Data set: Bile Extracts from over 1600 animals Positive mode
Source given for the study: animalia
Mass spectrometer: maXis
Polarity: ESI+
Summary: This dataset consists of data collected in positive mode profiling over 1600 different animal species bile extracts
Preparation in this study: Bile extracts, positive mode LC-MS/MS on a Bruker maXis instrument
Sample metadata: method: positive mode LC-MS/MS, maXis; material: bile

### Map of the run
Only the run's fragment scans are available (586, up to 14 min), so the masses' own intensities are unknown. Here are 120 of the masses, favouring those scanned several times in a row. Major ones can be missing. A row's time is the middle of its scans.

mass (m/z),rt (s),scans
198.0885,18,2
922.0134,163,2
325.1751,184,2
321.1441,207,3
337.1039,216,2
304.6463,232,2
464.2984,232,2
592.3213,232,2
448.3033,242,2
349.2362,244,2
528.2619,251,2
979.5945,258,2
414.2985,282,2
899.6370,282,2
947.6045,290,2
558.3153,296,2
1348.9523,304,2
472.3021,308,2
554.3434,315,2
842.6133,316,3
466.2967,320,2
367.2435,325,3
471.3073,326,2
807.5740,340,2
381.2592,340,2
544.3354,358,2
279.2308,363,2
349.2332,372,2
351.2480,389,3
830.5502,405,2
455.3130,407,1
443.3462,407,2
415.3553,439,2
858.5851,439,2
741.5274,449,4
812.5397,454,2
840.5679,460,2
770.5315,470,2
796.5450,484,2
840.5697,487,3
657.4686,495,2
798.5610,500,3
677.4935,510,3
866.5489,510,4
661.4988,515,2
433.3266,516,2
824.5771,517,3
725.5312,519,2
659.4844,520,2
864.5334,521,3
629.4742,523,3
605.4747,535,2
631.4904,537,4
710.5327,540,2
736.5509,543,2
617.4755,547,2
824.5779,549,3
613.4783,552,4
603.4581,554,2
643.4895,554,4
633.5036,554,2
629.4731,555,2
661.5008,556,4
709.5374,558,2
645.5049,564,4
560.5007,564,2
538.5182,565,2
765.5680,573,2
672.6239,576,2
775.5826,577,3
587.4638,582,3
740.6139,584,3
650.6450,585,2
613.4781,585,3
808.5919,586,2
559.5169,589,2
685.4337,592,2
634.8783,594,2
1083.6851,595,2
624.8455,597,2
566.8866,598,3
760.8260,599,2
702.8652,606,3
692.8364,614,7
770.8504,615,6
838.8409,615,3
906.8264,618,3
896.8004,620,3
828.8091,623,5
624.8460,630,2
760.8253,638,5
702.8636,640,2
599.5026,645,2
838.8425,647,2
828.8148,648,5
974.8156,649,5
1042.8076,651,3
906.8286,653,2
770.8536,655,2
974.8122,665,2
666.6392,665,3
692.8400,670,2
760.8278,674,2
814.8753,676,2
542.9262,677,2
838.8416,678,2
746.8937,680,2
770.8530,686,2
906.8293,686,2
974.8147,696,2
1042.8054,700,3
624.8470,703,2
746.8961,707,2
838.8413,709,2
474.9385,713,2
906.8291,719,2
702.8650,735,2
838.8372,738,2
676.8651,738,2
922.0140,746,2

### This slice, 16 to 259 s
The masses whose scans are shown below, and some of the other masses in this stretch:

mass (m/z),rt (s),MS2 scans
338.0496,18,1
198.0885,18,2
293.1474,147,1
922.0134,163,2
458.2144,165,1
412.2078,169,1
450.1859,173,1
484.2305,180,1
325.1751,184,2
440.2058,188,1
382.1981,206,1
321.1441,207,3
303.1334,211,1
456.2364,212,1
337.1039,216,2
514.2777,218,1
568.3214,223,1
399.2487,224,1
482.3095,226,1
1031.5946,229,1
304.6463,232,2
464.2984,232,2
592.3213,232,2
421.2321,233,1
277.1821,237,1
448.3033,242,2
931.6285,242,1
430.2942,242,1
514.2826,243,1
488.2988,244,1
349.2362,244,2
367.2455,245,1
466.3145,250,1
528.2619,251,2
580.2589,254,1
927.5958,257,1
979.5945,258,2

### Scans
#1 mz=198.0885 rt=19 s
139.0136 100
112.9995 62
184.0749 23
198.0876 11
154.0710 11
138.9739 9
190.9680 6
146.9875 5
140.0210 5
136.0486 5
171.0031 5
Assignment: Best ion formula, uncertain: C8H12N3O3+. This scan alone may not settle the call. (p = 0.63).
Peak formulas, by exact mass: 136.0486 C6H6N3O+; 139.0136 C5H3N2O3+; 198.0876 C8H12N3O3+ (precursor)

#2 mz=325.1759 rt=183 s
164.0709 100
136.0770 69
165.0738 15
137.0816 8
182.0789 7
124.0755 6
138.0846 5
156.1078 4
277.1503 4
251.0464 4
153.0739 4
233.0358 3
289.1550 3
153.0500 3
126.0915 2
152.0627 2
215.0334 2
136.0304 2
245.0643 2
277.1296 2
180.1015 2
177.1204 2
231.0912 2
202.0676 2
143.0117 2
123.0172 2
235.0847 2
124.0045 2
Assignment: Best ion formula, uncertain: C16H25N2O5+. The call may need more than this one scan. (p = 0.69).
Peak formulas, by exact mass: 124.0755 C7H10NO+; 164.0709 C9H10NO2+; 182.0789 C9H12NO3+

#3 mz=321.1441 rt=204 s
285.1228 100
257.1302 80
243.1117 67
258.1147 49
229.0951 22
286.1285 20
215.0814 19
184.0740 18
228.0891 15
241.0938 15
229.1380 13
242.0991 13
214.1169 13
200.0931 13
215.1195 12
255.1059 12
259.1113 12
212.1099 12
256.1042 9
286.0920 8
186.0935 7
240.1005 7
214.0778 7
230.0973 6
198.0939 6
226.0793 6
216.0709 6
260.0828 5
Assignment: Composition C16H21N2O5+; not identified further. This ion alone may not settle the call. (p = 0.95).
Peak formulas, by exact mass: 215.0814 C12H11N2O2+; 229.0951 C13H13N2O2+; 240.1005 C15H14NO2+; 242.0991 C11H16NO5+; 243.1117 C14H15N2O2+; 257.1302 C15H17N2O2+; 285.1228 C16H17N2O3+

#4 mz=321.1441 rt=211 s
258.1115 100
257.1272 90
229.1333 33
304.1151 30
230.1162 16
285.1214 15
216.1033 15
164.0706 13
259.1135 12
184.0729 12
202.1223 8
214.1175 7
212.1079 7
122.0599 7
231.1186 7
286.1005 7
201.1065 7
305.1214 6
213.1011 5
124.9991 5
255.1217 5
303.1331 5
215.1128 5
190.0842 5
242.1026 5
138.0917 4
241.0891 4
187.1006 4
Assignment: Ion C16H21N2O5+, likely [M+H]+ of C16H20N2O5; structure open. (p = 0.77).
Peak formulas, by exact mass: 122.0599 C7H8NO+; 124.9991 C4HN2O3+; 138.0917 C8H12NO+; 164.0706 C9H10NO2+; 190.0842 C11H12NO2+; 202.1223 C13H16NO+; 212.1079 C14H14NO+; 213.1011 C13H13N2O+; 216.1033 C13H14NO2+; 229.1333 C14H17N2O+; 230.1162 C14H16NO2+; 242.1026 C11H16NO5+; 255.1217 C13H19O5+; 257.1272 C15H17N2O2+; 258.1115 C15H16NO3+; 285.1214 C16H17N2O3+; 303.1331 C16H19N2O4+; 304.1151 C16H18NO5+

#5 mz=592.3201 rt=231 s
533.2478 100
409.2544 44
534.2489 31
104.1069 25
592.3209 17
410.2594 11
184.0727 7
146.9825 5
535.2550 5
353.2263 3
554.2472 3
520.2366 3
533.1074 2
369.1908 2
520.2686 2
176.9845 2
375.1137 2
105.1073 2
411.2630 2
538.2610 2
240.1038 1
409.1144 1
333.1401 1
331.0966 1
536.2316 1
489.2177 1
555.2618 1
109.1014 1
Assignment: A weak lead: LPC 18:1;O3, C26H52NO10P, [M+Na]+. This ion alone may not settle the call. (p = 0.83).
Peak formulas, by exact mass: 104.1069 C5H14NO+; 533.2478 C23H43NaO10P+; 592.3209 C26H52NNaO10P+ (precursor)

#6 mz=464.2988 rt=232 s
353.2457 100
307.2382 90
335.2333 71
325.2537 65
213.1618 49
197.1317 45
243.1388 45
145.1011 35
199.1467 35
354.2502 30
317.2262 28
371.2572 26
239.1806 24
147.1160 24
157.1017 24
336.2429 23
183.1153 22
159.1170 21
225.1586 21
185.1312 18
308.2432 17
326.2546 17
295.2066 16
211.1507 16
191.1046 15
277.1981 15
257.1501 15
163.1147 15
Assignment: Composition C26H42NO6+; not identified further. (p = 1.00). Likely class: Steroids and steroid derivatives.
Peak formulas, by exact mass: 145.1011 C11H13+; 147.1160 C11H15+; 157.1017 C12H13+; 159.1170 C12H15+; 183.1153 C14H15+; 185.1312 C14H17+; 191.1046 C12H15O2+; 197.1317 C15H17+; 199.1467 C15H19+; 213.1618 C16H21+; 239.1806 C18H23+; 243.1388 C16H19O2+; 277.1981 C14H29O5+; 307.2382 C23H31+; 317.2262 C24H29+; 325.2537 C23H33O+; 335.2333 C24H31O+; 353.2457 C24H33O2+; 371.2572 C24H35O3+

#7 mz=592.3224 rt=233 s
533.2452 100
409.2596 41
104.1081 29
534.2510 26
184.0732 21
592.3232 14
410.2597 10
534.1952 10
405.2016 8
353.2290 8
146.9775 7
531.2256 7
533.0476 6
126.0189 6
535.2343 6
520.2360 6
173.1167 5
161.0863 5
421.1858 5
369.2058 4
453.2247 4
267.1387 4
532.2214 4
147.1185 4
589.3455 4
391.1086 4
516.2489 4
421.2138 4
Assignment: A weak lead: LPC 18:1;O3, C26H52NO10P, [M+Na]+. This ion alone may not settle the call. (p = 0.78).
Peak formulas, by exact mass: 104.1081 C5H14NO+; 126.0189 C5H4NO3+; 173.1167 C9H17O3+; 369.2058 C16H34O7P+; 533.2452 C23H43NaO10P+; 592.3232 C26H52NNaO10P+ (precursor)

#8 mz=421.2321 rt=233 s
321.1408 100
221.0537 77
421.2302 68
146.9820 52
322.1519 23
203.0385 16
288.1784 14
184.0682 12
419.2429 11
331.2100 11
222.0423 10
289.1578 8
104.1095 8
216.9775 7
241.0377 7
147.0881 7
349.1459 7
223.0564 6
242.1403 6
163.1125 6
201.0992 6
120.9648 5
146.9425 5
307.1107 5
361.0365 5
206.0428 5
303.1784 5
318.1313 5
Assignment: [M+Na]+ of C18H39O7P; best candidate, uncertain: Tri(butoxyethyl)phosphate, CCCCOCCOP(=O)(OCCOCCCC)OCCOCCCC. (p = 0.58). Likely class: Organic phosphoric acids and derivatives.
Peak formulas, by exact mass: 146.9820 C2H5NaO4P+; 163.1125 C11H15O+; 221.0537 C6H15NaO5P+; 321.1408 C12H27NaO6P+; 421.2302 C18H39NaO7P+ (precursor)
Chance of each structure for C18H39O7P [M+Na]+: Tri(butoxyethyl)phosphate, CCCCOCCOP(=O)(OCCOCCCC)OCCOCCCC (65%); none of these (35%)

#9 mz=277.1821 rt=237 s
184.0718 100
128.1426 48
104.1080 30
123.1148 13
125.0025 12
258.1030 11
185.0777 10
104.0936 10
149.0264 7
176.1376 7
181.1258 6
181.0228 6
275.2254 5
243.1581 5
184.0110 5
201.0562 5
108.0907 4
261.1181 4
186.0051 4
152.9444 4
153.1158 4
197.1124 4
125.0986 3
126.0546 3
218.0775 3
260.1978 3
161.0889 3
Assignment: By mass alone: 104.1080 C5H14NO+. Possible markers: 104.1080 (choline). No confident formula. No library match.

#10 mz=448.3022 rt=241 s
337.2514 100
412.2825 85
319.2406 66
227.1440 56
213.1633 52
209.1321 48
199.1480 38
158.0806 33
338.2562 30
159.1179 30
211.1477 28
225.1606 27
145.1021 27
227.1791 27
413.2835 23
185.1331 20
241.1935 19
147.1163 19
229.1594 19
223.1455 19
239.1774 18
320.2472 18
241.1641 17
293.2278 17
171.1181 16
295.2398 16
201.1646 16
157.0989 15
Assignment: Level 2: glycocholic acid | C26H43NO6 | [M+H-H2O]+ | CC(CCC(=O)NCC(=O)O)C1CCC2C3C(O)CC4CC(O)CCC4(C)C3CC(O)C12C. Compound class: Lipids and lipid-like molecules / Steroids and steroid derivatives.
Peak formulas, by exact mass: 145.1021 C11H13+; 147.1163 C11H15+; 158.0806 C7H12NO3+ (*C(C)CCC(=O)NCC(=O)O); 185.1331 C14H17+; 199.1480 C15H19+; 201.1646 C15H21+; 209.1321 C16H17+; 211.1477 C16H19+; 213.1633 C16H21+; 223.1455 C17H19+; 227.1440 C16H19O+; 227.1791 C17H23+; 229.1594 C16H21O+; 239.1774 C18H23+; 241.1935 C18H25+; 295.2398 C22H31+; 319.2406 C24H31+; 337.2514 C24H33O+; 412.2825 C26H38NO3+

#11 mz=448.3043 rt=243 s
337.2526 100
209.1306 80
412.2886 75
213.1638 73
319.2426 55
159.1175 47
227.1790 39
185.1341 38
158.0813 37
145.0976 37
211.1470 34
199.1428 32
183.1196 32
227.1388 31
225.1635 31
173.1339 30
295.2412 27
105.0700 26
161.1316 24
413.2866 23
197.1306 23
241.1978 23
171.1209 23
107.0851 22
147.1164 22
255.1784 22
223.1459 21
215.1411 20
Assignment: [M+H-H2O]+ of C26H43NO6; best candidate, uncertain: glycocholic acid, CC(CCC(=O)NCC(=O)O)C1CCC2C3C(O)CC4CC(O)CCC4(C)C3CC(O)C12C. (p = 0.68). Likely class: Steroids and steroid derivatives.
Peak formulas, by exact mass: 105.0700 C8H9+; 107.0851 C8H11+; 147.1164 C11H15+; 158.0813 C7H12NO3+; 159.1175 C12H15+; 161.1316 C12H17+; 197.1306 C15H17+; 209.1306 C16H17+; 211.1470 C16H19+; 213.1638 C16H21+; 215.1411 C15H19O+; 223.1459 C17H19+; 225.1635 C17H21+; 227.1790 C17H23+; 295.2412 C22H31+; 319.2426 C24H31+; 337.2526 C24H33O+
Chance of each structure for C26H43NO6 [M+H-H2O]+: glycocholic acid, CC(CCC(=O)NCC(=O)O)C1CCC2C3C(O)CC4CC(O)CCC4(C)C3CC(O)C12C (68%); CC(CCC(=O)NCC(=O)O)C1CCC2C3(O)CCC4CC(O)CCC4(C)C3CC(O)C12C (3%); none of these (29%)

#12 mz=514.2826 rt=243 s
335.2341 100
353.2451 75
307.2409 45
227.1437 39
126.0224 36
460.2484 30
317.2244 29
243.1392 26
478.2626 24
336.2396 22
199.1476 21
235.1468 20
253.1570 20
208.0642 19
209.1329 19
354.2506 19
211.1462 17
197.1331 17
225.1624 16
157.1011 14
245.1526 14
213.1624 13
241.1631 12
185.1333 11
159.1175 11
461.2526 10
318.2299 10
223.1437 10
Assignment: [M+H]+ of C26H43NO7S; best candidate, uncertain: 7-oxo-taurodeoxycholate, CC(CCC(=O)NCCS(=O)(=O)O)C1CCC2C3C(=O)CC4CC(O)CCC4(C)C3CC(O)C12C. (p = 0.69). Likely class: Steroids and steroid derivatives.
Peak formulas, by exact mass: 126.0224 C2H8NO3S+; 157.1011 C12H13+; 159.1175 C12H15+; 185.1333 C14H17+; 197.1331 C15H17+; 199.1476 C15H19+; 208.0642 C7H14NO4S+; 209.1329 C16H17+; 211.1462 C16H19+; 213.1624 C16H21+; 225.1624 C17H21+; 235.1468 C18H19+; 241.1631 C14H25OS+; 245.1526 C16H21O2+; 253.1570 C18H21O+; 307.2409 C23H31+; 317.2244 C24H29+; 335.2341 C24H31O+; 353.2451 C24H33O2+; 460.2484 C26H38NO4S+; 478.2626 C26H40NO5S+
Chance of each structure for C26H43NO7S [M+H]+: 7-oxo-taurodeoxycholate, CC(CCC(=O)NCCS(=O)(=O)O)C1CCC2C3C(=O)CC4CC(O)CCC4(C)C3CC(O)C12C (69%); none of these (31%)

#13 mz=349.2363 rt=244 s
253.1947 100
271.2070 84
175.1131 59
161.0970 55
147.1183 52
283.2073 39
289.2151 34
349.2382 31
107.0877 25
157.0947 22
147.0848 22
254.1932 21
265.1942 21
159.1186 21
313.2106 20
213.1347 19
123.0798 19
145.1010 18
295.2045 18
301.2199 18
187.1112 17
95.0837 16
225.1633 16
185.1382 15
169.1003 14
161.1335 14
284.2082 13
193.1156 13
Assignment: Composition C21H33O4+; not identified further.

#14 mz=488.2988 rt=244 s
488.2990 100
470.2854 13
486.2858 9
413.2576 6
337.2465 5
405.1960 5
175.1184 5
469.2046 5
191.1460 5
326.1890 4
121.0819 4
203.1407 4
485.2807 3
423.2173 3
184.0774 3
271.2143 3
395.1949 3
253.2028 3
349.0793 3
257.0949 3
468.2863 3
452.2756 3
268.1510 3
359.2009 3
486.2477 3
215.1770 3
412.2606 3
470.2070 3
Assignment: Composition C26H43NNaO6+; not identified further. This scan alone may not settle the call.

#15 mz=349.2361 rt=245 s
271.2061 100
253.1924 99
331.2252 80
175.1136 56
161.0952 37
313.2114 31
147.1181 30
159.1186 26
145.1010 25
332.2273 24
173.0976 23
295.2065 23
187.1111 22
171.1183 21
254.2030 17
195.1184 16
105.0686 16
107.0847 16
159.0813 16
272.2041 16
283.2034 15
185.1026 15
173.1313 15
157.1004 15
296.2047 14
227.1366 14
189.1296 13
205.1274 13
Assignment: Ion C21H33O4+, likely [M+H]+ of C21H32O4; structure open. (p = 0.78). Likely class: Steroids and steroid derivatives.
Peak formulas, by exact mass: 105.0686 C8H9+; 107.0847 C8H11+; 145.1010 C11H13+; 157.1004 C12H13+; 159.0813 C11H11O+; 161.0952 C11H13O+; 173.1313 C13H17+; 187.1111 C13H15O+; 253.1924 C19H25+; 271.2061 C19H27O+; 283.2034 C20H27O+; 295.2065 C21H27O+; 331.2252 C21H31O3+
Chance of each structure for C21H32O4 [M+H]+: CC(=O)C1(O)CCC2C3CCC4CC(O)CCC4(C)C3C(=O)CC21C (44%); Alfadolone, CC12CC(=O)C3C(CCC4CC(O)CCC43C)C1CCC2C(=O)CO (30%); CC(=O)C1(O)CCC2C3CC(=O)C4CC(O)CCC4(C)C3CCC21C (6%); none of these (20%)

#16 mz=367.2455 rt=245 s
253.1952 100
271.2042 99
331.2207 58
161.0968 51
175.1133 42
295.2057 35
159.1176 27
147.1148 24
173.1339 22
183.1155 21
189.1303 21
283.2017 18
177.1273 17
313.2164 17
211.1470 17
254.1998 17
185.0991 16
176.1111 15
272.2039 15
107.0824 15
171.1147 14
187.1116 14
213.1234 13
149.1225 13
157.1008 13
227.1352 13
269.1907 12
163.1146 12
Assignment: [M+H]+ of C21H34O5; best candidate, uncertain: Cortolone, CC12CCC(O)CC1CCC1C2C(=O)CC2(C)C1CCC2(O)C(O)CO. (p = 0.53). Likely class: Steroids and steroid derivatives.
Peak formulas, by exact mass: 147.1148 C11H15+; 157.1008 C12H13+; 159.1176 C12H15+; 161.0968 C11H13O+; 171.1147 C13H15+; 177.1273 C12H17O+; 183.1155 C14H15+; 187.1116 C13H15O+; 253.1952 C19H25+; 269.1907 C19H25O+; 271.2042 C19H27O+; 295.2057 C21H27O+; 313.2164 C21H29O2+
Chance of each structure for C21H34O5 [M+H]+: Cortolone, CC12CCC(O)CC1CCC1C2C(=O)CC2(C)C1CCC2(O)C(O)CO (53%); none of these (47%)

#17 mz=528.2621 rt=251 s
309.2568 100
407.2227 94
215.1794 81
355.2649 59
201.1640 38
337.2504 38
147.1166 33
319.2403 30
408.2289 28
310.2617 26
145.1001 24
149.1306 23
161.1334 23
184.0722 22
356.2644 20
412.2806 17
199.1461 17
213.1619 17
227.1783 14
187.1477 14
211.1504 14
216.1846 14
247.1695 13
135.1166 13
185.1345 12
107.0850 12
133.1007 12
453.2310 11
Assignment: Best ion formula, uncertain: C26H42NO8S+. This scan alone may not settle the call. (p = 0.66).
Peak formulas, by exact mass: 107.0850 C8H11+; 133.1007 C10H13+; 135.1166 C10H15+; 145.1001 C11H13+; 147.1166 C11H15+; 149.1306 C11H17+; 161.1334 C12H17+; 185.1345 C11H21S+; 187.1477 C14H19+; 199.1461 C15H19+; 201.1640 C15H21+; 211.1504 C13H23S+; 213.1619 C16H21+; 215.1794 C16H23+; 227.1783 C17H23+; 309.2568 C23H33+; 319.2403 C24H31+; 337.2504 C24H33O+; 407.2227 C23H35O4S+; 453.2310 C24H37O6S+

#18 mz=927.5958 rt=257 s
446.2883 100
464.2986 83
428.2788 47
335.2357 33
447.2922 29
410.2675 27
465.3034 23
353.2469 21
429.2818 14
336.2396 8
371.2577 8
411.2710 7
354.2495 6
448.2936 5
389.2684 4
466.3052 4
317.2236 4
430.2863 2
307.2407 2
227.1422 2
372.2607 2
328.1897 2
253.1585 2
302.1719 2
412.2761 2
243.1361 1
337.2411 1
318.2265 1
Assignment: Best ion formula, uncertain: C52H83N2O12+. (p = 0.86). Likely class: Steroids and steroid derivatives.
Peak formulas, by exact mass: 335.2357 C24H31O+; 353.2469 C24H33O2+; 371.2577 C24H35O3+; 389.2684 C24H37O4+; 410.2675 C26H36NO3+; 428.2788 C26H38NO4+; 446.2883 C26H40NO5+; 464.2986 C26H42NO6+

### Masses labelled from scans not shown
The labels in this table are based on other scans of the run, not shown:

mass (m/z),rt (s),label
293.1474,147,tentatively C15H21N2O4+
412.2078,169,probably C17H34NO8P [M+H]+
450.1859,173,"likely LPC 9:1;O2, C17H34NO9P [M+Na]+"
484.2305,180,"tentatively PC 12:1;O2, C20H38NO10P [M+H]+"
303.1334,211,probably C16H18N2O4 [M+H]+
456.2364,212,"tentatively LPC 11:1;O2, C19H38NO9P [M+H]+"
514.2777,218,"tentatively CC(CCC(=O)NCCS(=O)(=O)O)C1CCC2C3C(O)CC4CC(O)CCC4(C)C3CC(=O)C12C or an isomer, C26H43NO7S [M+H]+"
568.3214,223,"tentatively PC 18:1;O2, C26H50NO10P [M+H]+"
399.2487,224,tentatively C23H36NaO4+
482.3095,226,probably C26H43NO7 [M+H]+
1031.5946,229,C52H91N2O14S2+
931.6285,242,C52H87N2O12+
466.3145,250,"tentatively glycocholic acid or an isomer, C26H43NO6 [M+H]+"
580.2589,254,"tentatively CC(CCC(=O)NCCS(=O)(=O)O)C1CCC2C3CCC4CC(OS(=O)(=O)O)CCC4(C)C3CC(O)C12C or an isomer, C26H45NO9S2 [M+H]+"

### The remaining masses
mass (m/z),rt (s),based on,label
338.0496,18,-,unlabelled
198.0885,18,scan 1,tentatively C8H12N3O3+
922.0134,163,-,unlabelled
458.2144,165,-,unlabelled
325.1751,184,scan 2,tentatively C16H25N2O5+
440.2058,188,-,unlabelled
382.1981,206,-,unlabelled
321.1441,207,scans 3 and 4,probably C16H20N2O5 [M+H]+
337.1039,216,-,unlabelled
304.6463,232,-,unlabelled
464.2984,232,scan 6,C26H42NO6+
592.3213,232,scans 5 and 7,"tentatively LPC 18:1;O3, C26H52NO10P [M+Na]+"
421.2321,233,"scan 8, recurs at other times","tentatively Tri(butoxyethyl)phosphate, C18H39O7P [M+Na]+, usually a lab contaminant (perhaps background, or a peak's tail)"
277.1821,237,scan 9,unlabelled
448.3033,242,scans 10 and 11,"putatively glycocholic acid, C26H43NO6 [M+H-H2O]+"
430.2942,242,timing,probably [M+H-2H2O]+ of the molecule that gives 448.3033 (putatively glycocholic acid)
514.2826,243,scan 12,"tentatively 7-oxo-taurodeoxycholate, C26H43NO7S [M+H]+"
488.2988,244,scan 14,probably C26H43NNaO6+
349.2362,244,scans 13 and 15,probably C21H32O4 [M+H]+
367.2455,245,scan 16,"tentatively Cortolone, C21H34O5 [M+H]+"
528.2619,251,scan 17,tentatively C26H42NO8S+
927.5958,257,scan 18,tentatively C52H83N2O12+
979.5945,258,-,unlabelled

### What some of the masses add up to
- At 242 s, 2 masses probably come from one molecule, putatively glycocholic acid (C26H43NO6): 448.3033 [M+H-H2O]+ and 430.2942 [M+H-2H2O]+.